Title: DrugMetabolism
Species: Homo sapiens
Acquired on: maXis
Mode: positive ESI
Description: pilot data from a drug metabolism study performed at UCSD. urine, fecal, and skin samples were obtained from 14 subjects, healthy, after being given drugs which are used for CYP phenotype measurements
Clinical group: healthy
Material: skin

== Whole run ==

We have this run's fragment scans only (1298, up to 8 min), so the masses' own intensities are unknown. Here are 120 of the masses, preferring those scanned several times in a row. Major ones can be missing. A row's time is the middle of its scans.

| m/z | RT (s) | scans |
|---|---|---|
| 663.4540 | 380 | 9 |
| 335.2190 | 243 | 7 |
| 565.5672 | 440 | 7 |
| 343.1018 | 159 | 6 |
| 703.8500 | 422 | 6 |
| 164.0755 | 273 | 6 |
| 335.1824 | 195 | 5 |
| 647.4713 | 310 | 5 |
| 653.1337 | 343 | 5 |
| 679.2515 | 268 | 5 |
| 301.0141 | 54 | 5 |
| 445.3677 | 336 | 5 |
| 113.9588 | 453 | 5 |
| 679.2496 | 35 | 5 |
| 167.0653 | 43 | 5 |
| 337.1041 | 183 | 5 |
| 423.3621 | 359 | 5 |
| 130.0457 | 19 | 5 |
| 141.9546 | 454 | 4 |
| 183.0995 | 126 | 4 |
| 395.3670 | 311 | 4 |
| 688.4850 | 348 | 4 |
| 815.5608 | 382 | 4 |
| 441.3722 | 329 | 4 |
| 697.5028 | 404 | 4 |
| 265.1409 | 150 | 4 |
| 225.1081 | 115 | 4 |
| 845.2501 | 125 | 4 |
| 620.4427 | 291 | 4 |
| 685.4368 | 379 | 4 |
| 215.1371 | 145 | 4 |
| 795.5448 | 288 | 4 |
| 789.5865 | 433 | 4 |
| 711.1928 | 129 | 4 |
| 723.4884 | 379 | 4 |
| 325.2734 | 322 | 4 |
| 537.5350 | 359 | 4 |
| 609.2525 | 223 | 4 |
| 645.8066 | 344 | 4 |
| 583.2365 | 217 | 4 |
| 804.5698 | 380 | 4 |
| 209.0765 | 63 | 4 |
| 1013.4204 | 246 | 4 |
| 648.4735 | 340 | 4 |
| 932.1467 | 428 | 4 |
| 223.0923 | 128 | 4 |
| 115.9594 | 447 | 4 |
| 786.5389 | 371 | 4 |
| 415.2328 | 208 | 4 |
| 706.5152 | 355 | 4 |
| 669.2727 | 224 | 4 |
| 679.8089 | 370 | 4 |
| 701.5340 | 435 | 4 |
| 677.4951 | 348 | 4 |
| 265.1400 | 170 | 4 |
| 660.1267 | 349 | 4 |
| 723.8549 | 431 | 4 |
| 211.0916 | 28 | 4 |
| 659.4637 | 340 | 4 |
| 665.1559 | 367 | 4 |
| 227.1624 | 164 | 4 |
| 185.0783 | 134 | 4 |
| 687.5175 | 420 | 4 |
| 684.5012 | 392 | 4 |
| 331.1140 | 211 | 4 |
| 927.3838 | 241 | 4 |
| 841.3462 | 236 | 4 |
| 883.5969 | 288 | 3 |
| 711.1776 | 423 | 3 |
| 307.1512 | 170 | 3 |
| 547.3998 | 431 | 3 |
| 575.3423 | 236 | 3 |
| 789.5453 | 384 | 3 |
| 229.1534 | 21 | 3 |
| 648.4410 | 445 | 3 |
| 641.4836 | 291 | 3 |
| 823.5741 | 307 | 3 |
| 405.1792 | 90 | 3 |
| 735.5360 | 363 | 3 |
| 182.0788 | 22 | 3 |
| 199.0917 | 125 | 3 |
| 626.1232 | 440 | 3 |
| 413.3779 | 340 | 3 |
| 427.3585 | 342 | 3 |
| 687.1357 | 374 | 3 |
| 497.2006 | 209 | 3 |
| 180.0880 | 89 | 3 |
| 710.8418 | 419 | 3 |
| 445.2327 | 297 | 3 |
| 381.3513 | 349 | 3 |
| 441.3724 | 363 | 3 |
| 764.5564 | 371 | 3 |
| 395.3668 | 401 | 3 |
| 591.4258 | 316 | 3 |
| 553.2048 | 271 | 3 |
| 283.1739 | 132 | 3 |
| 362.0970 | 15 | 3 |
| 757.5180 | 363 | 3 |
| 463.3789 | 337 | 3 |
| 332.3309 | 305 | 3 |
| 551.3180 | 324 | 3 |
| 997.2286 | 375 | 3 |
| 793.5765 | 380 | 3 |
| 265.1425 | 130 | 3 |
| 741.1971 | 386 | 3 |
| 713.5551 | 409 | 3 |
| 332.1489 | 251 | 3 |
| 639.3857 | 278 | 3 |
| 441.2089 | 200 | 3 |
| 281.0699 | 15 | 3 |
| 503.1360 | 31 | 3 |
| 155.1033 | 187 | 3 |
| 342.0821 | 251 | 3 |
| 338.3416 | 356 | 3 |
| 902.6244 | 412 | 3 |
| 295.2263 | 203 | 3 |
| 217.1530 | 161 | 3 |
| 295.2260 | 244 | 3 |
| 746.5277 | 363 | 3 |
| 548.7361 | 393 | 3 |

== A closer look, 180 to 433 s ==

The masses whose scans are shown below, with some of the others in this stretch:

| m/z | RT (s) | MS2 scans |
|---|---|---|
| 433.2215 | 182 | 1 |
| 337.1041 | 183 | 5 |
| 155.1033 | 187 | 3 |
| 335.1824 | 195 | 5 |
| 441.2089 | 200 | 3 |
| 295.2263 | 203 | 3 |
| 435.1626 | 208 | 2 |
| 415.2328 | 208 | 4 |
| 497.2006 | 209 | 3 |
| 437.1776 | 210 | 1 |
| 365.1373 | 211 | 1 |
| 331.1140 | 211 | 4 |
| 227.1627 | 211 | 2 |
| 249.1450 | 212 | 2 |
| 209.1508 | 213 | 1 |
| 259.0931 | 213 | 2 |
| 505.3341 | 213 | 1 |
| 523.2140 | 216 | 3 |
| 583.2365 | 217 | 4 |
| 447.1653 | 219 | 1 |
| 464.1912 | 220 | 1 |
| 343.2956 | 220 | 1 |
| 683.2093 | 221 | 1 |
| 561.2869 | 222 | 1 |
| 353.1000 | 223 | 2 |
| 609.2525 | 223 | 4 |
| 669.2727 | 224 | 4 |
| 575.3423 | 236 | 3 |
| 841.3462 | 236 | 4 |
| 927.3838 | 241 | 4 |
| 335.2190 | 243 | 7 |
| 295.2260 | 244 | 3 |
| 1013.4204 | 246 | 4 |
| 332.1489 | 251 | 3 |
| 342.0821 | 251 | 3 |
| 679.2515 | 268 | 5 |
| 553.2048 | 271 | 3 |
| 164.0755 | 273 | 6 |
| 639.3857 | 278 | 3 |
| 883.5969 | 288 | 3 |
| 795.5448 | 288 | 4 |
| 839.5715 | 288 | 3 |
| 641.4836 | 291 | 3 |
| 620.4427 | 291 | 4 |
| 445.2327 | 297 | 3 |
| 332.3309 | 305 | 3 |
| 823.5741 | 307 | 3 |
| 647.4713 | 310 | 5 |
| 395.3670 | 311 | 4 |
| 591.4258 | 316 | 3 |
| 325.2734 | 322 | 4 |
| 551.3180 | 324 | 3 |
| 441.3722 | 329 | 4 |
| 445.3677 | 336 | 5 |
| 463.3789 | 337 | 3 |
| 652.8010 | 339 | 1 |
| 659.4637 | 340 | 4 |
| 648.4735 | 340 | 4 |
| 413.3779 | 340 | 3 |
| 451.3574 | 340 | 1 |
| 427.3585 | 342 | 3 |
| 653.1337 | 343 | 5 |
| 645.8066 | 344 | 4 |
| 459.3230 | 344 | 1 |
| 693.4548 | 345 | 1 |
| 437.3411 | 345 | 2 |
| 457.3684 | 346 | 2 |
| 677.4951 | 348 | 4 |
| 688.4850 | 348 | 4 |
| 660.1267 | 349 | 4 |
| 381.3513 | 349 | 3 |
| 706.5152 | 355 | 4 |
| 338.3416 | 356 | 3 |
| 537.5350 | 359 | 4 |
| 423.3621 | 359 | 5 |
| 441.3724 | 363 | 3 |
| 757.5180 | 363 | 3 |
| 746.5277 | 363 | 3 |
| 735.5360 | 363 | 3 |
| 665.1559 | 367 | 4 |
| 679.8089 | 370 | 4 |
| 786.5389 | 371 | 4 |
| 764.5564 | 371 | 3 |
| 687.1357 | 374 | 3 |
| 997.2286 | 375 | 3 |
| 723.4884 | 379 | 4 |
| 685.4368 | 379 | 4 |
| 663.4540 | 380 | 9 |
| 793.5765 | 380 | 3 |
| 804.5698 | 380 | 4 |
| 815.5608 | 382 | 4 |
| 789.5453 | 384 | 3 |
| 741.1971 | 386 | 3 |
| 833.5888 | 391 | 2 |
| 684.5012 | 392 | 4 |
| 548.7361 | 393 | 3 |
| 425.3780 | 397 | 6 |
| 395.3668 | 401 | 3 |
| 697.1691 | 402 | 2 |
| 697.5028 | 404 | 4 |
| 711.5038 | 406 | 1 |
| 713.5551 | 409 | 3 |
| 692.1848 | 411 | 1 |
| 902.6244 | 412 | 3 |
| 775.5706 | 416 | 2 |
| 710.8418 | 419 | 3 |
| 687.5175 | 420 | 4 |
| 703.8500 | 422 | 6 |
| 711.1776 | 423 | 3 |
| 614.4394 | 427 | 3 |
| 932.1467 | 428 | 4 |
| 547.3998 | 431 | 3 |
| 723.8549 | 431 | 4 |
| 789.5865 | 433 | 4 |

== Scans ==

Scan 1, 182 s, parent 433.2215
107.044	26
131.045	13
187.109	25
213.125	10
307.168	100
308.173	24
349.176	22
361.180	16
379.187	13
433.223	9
C24H33O7+; most likely C24H32O7 as [M+H]+. No structure assigned. This scan alone may not settle the call. Confidence 0.93.
Assigned peaks: 187.109: C13H15O+ | 213.125: C15H17O+ | 307.168: C21H23O2+ | 349.176: C23H25O3+ | 361.180: C24H25O3+ | 379.187: C24H27O4+ (3 H2O lost) | 433.223: precursor

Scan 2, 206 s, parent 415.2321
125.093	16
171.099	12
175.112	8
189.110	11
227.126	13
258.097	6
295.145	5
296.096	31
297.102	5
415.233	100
Composition C21H35O8+; not identified further. Another ion of the same compound would help confirm this.

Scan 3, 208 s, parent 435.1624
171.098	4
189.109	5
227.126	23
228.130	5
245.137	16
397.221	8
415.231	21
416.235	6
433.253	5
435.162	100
Best ion formula, uncertain: C20H28NaO9+. This scan alone may not settle the call. Confidence 0.76.
Assigned peaks: 171.098: C7H16NaO3+ | 189.109: C9H17O4+ | 435.162: precursor

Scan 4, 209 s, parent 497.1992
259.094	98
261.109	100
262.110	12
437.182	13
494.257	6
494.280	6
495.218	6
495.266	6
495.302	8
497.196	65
Best ion formula, uncertain: C22H34NaO11+. This scan alone may not settle the call. Confidence 0.73.
Assigned peaks: 437.182: C22H29O9+ | 497.196: precursor

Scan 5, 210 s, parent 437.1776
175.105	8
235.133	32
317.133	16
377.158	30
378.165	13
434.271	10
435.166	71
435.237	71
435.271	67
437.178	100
Best ion formula, uncertain: C20H30NaO9+. This scan alone may not settle the call.

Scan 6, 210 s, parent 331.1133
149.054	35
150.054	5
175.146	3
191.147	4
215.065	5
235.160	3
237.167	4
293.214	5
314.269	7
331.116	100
Best ion formula, uncertain: C16H20NaO6+. This scan alone may not settle the call.

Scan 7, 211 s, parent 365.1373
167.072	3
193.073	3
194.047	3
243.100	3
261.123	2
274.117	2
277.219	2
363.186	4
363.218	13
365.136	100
Composition C20H22NaO5+; not identified further. Another ion of the same compound would help confirm this.

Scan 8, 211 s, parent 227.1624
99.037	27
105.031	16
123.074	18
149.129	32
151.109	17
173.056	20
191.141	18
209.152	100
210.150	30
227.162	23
Best ion formula, uncertain: C13H23O3+. Much of the strong signal is not assigned to this ion.

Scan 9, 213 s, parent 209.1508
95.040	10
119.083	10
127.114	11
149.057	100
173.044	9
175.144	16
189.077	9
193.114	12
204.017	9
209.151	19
Formula: undetermined. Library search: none.

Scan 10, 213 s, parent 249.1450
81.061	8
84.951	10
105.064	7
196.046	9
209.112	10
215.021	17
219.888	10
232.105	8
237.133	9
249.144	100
Composition C13H22NaO3+; not identified further. Another ion of the same compound would help confirm this.

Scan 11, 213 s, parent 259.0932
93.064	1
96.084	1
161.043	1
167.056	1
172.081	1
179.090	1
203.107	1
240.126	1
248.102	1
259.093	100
Best ion formula, uncertain: C13H16NaO4+. This scan alone may not settle the call.

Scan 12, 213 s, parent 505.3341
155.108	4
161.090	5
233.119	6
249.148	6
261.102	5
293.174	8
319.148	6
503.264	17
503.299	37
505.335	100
Composition C24H50NaO9+; not identified further. Another ion of the same compound would help confirm this.

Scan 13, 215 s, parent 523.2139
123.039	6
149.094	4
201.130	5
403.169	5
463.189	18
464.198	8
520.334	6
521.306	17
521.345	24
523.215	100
Best ion formula, uncertain: C24H36NaO11+.

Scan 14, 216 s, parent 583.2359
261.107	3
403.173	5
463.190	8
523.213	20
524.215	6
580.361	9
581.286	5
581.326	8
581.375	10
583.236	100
Best ion formula, uncertain: C26H40NaO13+.

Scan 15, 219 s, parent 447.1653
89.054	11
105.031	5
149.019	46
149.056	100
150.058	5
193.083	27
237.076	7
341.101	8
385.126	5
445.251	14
Best ion formula, uncertain: C23H27O9+. This scan alone may not settle the call. Much of the strong signal is not assigned to this ion.

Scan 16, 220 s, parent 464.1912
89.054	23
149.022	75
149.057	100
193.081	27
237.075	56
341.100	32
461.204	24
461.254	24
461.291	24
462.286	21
Best ion formula, uncertain: C23H30NO9+. Another ion of the same compound would help confirm this. Much of the strong signal is not assigned to this ion.

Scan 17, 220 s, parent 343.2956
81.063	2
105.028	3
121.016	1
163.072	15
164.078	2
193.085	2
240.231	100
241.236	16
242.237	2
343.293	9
Best ion formula, uncertain: C19H39N2O3+. This scan alone may not settle the call. Confidence 0.86.
Assigned peaks: 240.231: C15H30NO+ | 343.293: precursor

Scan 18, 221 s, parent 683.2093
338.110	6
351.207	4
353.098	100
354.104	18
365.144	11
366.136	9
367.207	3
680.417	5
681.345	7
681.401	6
Best ion formula, uncertain: C36H36NaO12+. Confidence 0.59.
Assigned peaks: 365.144: C15H25O10+

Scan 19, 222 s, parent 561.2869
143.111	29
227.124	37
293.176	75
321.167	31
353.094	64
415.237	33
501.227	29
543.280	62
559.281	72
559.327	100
Best ion formula, uncertain: C27H41N6O5S+. The call may need more than this one scan. Confidence 0.57.
Assigned peaks: 227.124: C8H15N6O2+ | 353.094: C14H17N4O5S+ | 501.227: C24H33N6O4S+ (C3H8O lost)

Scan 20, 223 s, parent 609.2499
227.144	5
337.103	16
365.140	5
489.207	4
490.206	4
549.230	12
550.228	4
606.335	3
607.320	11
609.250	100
Best ion formula, uncertain: C28H42NaO13+. This scan alone may not settle the call. Confidence 0.81.
Assigned peaks: 227.144: C16H19O+ | 609.250: precursor

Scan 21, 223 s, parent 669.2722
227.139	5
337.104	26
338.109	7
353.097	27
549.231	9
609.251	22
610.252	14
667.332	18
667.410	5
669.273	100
Precursor loses C2H4O2 to 609.251. Formula: undetermined. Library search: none.

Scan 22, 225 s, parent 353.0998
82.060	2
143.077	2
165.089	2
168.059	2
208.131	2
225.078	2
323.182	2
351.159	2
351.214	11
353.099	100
Best ion formula, uncertain: C18H18NaO6+. Another ion of the same compound would help confirm this.

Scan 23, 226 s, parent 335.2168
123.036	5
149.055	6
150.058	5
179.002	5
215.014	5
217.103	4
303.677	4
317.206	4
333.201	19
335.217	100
Best ion formula, uncertain: C18H32NaO4+. This scan alone may not settle the call.

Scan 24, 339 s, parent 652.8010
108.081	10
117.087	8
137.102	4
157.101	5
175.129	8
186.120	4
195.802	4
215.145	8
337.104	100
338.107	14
By mass alone: 157.101 C12H13+, 108.081 C7H10N+. Formula: undetermined. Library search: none.

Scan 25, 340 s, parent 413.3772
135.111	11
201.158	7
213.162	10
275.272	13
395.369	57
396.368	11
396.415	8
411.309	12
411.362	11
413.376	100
Best ion formula, uncertain: C29H49O+. Confidence 0.83.
Assigned peaks: 213.162: C16H21+ | 275.272: C20H35+ | 395.369: C29H47+ (H2O lost) | 413.376: precursor
Possible structures for C29H48O [M+H]+ (probability): 4,4-dimethyl-8,14-cholestadien-3beta-ol, CC(C)CCCC(C)C1CC=C2C3=C(CCC21C)C1(C)CCC(O)C(C)(C)C1CC3: 20% | CC(C)CCCC(C)C1CCC2C3=CC=C4C(C)(C)C(O)CCC4(C)C3CCC21C: 5% | CC(C)CCCC(C)C1CCC2(C)C3=CCC4C(C)C(O)CCC4(C)C3=CCC12C: 4% | none of these: 71%

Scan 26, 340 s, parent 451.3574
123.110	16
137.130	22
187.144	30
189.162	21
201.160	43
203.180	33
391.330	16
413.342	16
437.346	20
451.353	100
Best ion formula, uncertain: C31H47O2+.

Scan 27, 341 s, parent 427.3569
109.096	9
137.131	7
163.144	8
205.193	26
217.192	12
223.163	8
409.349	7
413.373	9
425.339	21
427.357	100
Composition C29H47O2+; not identified further.

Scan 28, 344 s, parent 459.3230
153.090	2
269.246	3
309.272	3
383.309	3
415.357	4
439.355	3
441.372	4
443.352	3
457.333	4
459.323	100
Best ion formula, uncertain: C30H44NaO2+. Another ion of the same compound would help confirm this.

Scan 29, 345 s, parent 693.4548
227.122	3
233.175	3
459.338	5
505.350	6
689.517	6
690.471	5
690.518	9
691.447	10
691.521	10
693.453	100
Composition C37H66NaO10+; not identified further. Another ion of the same compound would help confirm this.

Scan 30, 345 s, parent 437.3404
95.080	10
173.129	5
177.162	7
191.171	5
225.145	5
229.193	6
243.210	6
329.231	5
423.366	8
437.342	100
Best ion formula, uncertain: C30H45O2+. This scan alone may not settle the call.

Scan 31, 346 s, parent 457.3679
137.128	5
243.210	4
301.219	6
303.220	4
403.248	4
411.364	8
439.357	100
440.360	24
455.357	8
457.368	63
C30H49O3+; most likely C30H48O3 as [M+H]+. No structure assigned. This scan alone may not settle the call. Confidence 0.77.
Assigned peaks: 411.364: C29H47O+ (CH2O2 lost) | 439.357: C30H47O2+ (H2O lost) | 457.368: precursor

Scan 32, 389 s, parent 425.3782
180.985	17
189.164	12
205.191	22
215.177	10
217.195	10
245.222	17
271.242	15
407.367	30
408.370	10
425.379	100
Composition C30H49O+; not identified further.

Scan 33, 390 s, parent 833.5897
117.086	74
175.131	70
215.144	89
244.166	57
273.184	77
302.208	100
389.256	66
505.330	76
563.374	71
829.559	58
A weak lead: PC 40:7, C48H82NO8P, [M+H]+. The selected precursor is its M+1 isotope peak. Confidence 0.53.

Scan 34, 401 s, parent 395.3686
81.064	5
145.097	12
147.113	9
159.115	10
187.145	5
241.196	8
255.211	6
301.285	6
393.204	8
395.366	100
Best ion formula, uncertain: C29H47+. This scan alone may not settle the call.

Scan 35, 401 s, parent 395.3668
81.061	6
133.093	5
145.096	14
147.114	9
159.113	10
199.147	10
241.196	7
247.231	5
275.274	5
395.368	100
Best ion formula, uncertain: C29H47+. This scan alone may not settle the call.

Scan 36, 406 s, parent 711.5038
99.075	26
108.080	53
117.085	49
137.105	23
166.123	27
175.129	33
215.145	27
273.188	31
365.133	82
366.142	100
By mass alone: 166.123 C10H16NO+. Formula: undetermined. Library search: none.

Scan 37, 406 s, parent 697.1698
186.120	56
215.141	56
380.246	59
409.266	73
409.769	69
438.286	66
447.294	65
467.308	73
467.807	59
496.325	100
Formula: undetermined. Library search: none.

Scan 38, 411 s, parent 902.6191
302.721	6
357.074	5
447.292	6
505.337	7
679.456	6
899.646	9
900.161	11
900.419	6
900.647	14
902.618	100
Best ion formula, uncertain: C48H88NO14+.

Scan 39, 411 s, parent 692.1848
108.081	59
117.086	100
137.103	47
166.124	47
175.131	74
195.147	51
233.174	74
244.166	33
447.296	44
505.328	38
By mass alone: 166.124 C10H16NO+, 108.081 C7H10N+. Formula: undetermined. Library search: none.

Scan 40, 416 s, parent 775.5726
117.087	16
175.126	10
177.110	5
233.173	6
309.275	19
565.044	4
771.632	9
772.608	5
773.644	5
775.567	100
Best ion formula, uncertain: C44H80NaO9+. Another ion of the same compound would help confirm this.

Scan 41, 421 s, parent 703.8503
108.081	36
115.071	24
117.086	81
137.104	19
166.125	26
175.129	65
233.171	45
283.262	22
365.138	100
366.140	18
By mass alone: 108.081 C7H10N+. Formula: undetermined. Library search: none.

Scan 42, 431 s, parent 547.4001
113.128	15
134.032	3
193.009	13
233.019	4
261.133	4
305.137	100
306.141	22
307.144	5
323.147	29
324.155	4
Tentatively Tris(2-ethylhexyl)trimellitate, CCCCC(CC)COC(=O)c1ccc(C(=O)OCC(CC)CCCC)c(C(=O)OCC(CC)CCCC)c1 or a related isomer (C33H54O6, [M+H]+). This scan alone may not settle the call. Confidence 0.54.
Assigned peaks: 261.133: C12H21O6+ | 305.137: C17H21O5+ | 323.147: C17H23O6+
Possible structures for C33H54O6 [M+H]+ (probability): Tris(2-ethylhexyl)trimellitate, CCCCC(CC)COC(=O)c1ccc(C(=O)OCC(CC)CCCC)c(C(=O)OCC(CC)CCCC)c1: 34% | trioctyl benzene-1,2,4-tricarboxylate, CCCCCCCCOC(=O)c1ccc(C(=O)OCCCCCCCC)c(C(=O)OCCCCCCCC)c1: 15% | CCCCCC(C)COC(=O)c1ccc(C(=O)OCCC(C)CCCC)c(C(=O)OCCCCC(C)CC)c1: 4% | tris(2-methylheptyl) benzene-1,2,4-tricarboxylate, CCCCCC(C)COC(=O)c1ccc(C(=O)OCC(C)CCCCC)c(C(=O)OCC(C)CCCCC)c1: 4% | trioctan-2-yl benzene-1,2,4-tricarboxylate, CCCCCCC(C)OC(=O)c1ccc(C(=O)OC(C)CCCCCC)c(C(=O)OC(C)CCCCCC)c1: 3% | none of these: 40%

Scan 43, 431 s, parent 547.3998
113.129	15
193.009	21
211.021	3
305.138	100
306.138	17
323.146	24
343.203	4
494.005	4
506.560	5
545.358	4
C33H55O6+; most likely C33H54O6 as [M+H]+. No structure assigned. This scan alone may not settle the call. Confidence 0.89.
Assigned peaks: 305.138: C17H21O5+ | 323.146: C17H23O6+
Possible structures for C33H54O6 [M+H]+ (probability): Tris(2-ethylhexyl)trimellitate, CCCCC(CC)COC(=O)c1ccc(C(=O)OCC(CC)CCCC)c(C(=O)OCC(CC)CCCC)c1: 28% | trioctyl benzene-1,2,4-tricarboxylate, CCCCCCCCOC(=O)c1ccc(C(=O)OCCCCCCCC)c(C(=O)OCCCCCCCC)c1: 16% | trioctan-2-yl benzene-1,2,4-tricarboxylate, CCCCCCC(C)OC(=O)c1ccc(C(=O)OC(C)CCCCCC)c(C(=O)OC(C)CCCCCC)c1: 3% | none of these: 53%

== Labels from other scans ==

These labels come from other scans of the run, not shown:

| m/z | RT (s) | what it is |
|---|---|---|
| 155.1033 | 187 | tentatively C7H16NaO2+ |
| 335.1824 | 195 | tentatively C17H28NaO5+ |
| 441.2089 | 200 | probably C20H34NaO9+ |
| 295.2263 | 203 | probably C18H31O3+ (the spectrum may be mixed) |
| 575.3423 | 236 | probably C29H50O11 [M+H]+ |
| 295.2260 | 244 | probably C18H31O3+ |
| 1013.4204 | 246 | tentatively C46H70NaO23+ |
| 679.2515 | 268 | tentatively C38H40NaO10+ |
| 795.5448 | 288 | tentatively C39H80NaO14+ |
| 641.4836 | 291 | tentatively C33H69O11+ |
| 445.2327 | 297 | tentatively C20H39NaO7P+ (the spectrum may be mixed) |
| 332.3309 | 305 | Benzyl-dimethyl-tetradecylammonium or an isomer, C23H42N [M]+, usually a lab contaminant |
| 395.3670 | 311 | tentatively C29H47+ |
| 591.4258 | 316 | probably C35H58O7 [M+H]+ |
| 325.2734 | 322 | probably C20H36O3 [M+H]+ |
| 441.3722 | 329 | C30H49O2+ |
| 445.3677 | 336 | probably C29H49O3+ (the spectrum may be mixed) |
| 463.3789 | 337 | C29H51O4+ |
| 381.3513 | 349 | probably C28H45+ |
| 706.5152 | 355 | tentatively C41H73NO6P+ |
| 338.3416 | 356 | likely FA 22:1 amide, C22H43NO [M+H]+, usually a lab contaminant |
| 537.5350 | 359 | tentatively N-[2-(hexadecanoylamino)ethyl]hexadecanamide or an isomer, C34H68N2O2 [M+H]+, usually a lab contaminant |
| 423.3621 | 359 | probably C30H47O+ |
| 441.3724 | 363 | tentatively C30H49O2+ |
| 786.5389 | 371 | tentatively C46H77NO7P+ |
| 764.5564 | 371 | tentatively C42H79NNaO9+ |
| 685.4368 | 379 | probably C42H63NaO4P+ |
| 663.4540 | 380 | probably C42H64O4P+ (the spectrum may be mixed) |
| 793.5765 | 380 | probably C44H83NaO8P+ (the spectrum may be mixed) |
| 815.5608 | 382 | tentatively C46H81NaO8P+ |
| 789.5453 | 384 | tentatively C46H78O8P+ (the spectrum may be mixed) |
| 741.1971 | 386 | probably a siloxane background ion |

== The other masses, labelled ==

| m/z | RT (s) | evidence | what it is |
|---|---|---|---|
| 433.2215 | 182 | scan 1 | probably C24H32O7 [M+H]+ |
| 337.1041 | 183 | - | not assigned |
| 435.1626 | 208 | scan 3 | tentatively C20H28NaO9+ |
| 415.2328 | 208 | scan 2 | probably C21H35O8+ |
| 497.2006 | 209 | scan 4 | tentatively C22H34NaO11+ |
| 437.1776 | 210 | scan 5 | tentatively C20H30NaO9+ |
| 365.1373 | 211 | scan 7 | probably C20H22NaO5+ |
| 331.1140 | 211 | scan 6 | tentatively C16H20NaO6+ |
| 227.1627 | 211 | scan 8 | tentatively C13H23O3+ (the spectrum may be mixed) |
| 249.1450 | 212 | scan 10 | probably C13H22NaO3+ |
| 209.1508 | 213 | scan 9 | not assigned |
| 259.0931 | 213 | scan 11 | tentatively C13H16NaO4+ |
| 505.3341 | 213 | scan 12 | probably C24H50NaO9+ |
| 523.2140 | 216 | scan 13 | tentatively C24H36NaO11+ |
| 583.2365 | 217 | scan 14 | tentatively C26H40NaO13+ |
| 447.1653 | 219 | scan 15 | tentatively C23H27O9+ (the spectrum may be mixed) |
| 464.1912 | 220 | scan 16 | tentatively C23H30NO9+ (the spectrum may be mixed) |
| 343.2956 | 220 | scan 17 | tentatively C19H39N2O3+ |
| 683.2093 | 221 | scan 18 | tentatively C36H36NaO12+ |
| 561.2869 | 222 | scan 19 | tentatively C27H41N6O5S+ |
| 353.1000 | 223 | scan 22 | tentatively C18H18NaO6+ |
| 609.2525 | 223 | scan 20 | tentatively C28H42NaO13+ |
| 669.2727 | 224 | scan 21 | not assigned |
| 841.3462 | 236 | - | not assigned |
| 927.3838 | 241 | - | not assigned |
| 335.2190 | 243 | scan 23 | tentatively C18H32NaO4+ |
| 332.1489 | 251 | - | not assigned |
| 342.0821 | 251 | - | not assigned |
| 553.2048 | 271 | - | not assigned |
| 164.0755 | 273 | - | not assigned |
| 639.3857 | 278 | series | likely an ethoxylated polymer, in a series 44.026 Da apart in neutral mass |
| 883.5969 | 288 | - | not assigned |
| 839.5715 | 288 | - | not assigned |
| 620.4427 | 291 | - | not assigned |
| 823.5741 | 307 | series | likely an ethoxylated polymer, in a series 44.026 Da apart in neutral mass |
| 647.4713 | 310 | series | likely an ethoxylated polymer, in a series 44.026 Da apart in neutral mass |
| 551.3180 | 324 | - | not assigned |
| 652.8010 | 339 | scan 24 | not assigned |
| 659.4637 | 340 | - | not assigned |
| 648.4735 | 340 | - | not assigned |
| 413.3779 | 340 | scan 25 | tentatively C29H49O+ |
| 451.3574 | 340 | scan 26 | tentatively C31H47O2+ |
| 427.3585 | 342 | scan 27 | probably C29H47O2+ |
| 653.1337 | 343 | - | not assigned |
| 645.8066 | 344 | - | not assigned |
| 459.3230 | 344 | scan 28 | tentatively C30H44NaO2+ |
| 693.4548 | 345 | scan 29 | probably C37H66NaO10+ |
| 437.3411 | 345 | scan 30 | tentatively C30H45O2+ |
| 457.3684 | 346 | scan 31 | probably C30H48O3 [M+H]+ |
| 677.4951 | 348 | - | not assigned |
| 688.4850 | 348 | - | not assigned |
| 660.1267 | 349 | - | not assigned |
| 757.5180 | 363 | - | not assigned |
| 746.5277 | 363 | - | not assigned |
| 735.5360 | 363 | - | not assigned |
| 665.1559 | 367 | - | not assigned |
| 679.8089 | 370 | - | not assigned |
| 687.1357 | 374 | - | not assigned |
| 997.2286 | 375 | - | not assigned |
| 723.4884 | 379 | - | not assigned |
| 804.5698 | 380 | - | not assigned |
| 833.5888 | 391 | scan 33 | perhaps an isotope peak of C48H83NO8P+ |
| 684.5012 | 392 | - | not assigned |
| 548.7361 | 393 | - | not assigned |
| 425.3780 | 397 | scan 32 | probably C30H49O+ |
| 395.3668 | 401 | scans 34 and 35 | tentatively C29H47+ |
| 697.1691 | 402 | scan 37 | not assigned |
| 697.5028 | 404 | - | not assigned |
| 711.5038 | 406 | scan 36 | not assigned |
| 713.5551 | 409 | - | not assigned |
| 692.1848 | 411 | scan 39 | not assigned |
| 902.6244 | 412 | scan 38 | tentatively C48H88NO14+ |
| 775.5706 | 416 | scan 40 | tentatively C44H80NaO9+ |
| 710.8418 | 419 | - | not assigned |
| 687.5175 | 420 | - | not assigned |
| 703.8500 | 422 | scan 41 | not assigned |
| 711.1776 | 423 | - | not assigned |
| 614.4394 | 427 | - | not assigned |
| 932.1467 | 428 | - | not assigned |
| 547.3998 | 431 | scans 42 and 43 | tentatively Tris(2-ethylhexyl)trimellitate or an isomer, C33H54O6 [M+H]+, usually a lab contaminant |
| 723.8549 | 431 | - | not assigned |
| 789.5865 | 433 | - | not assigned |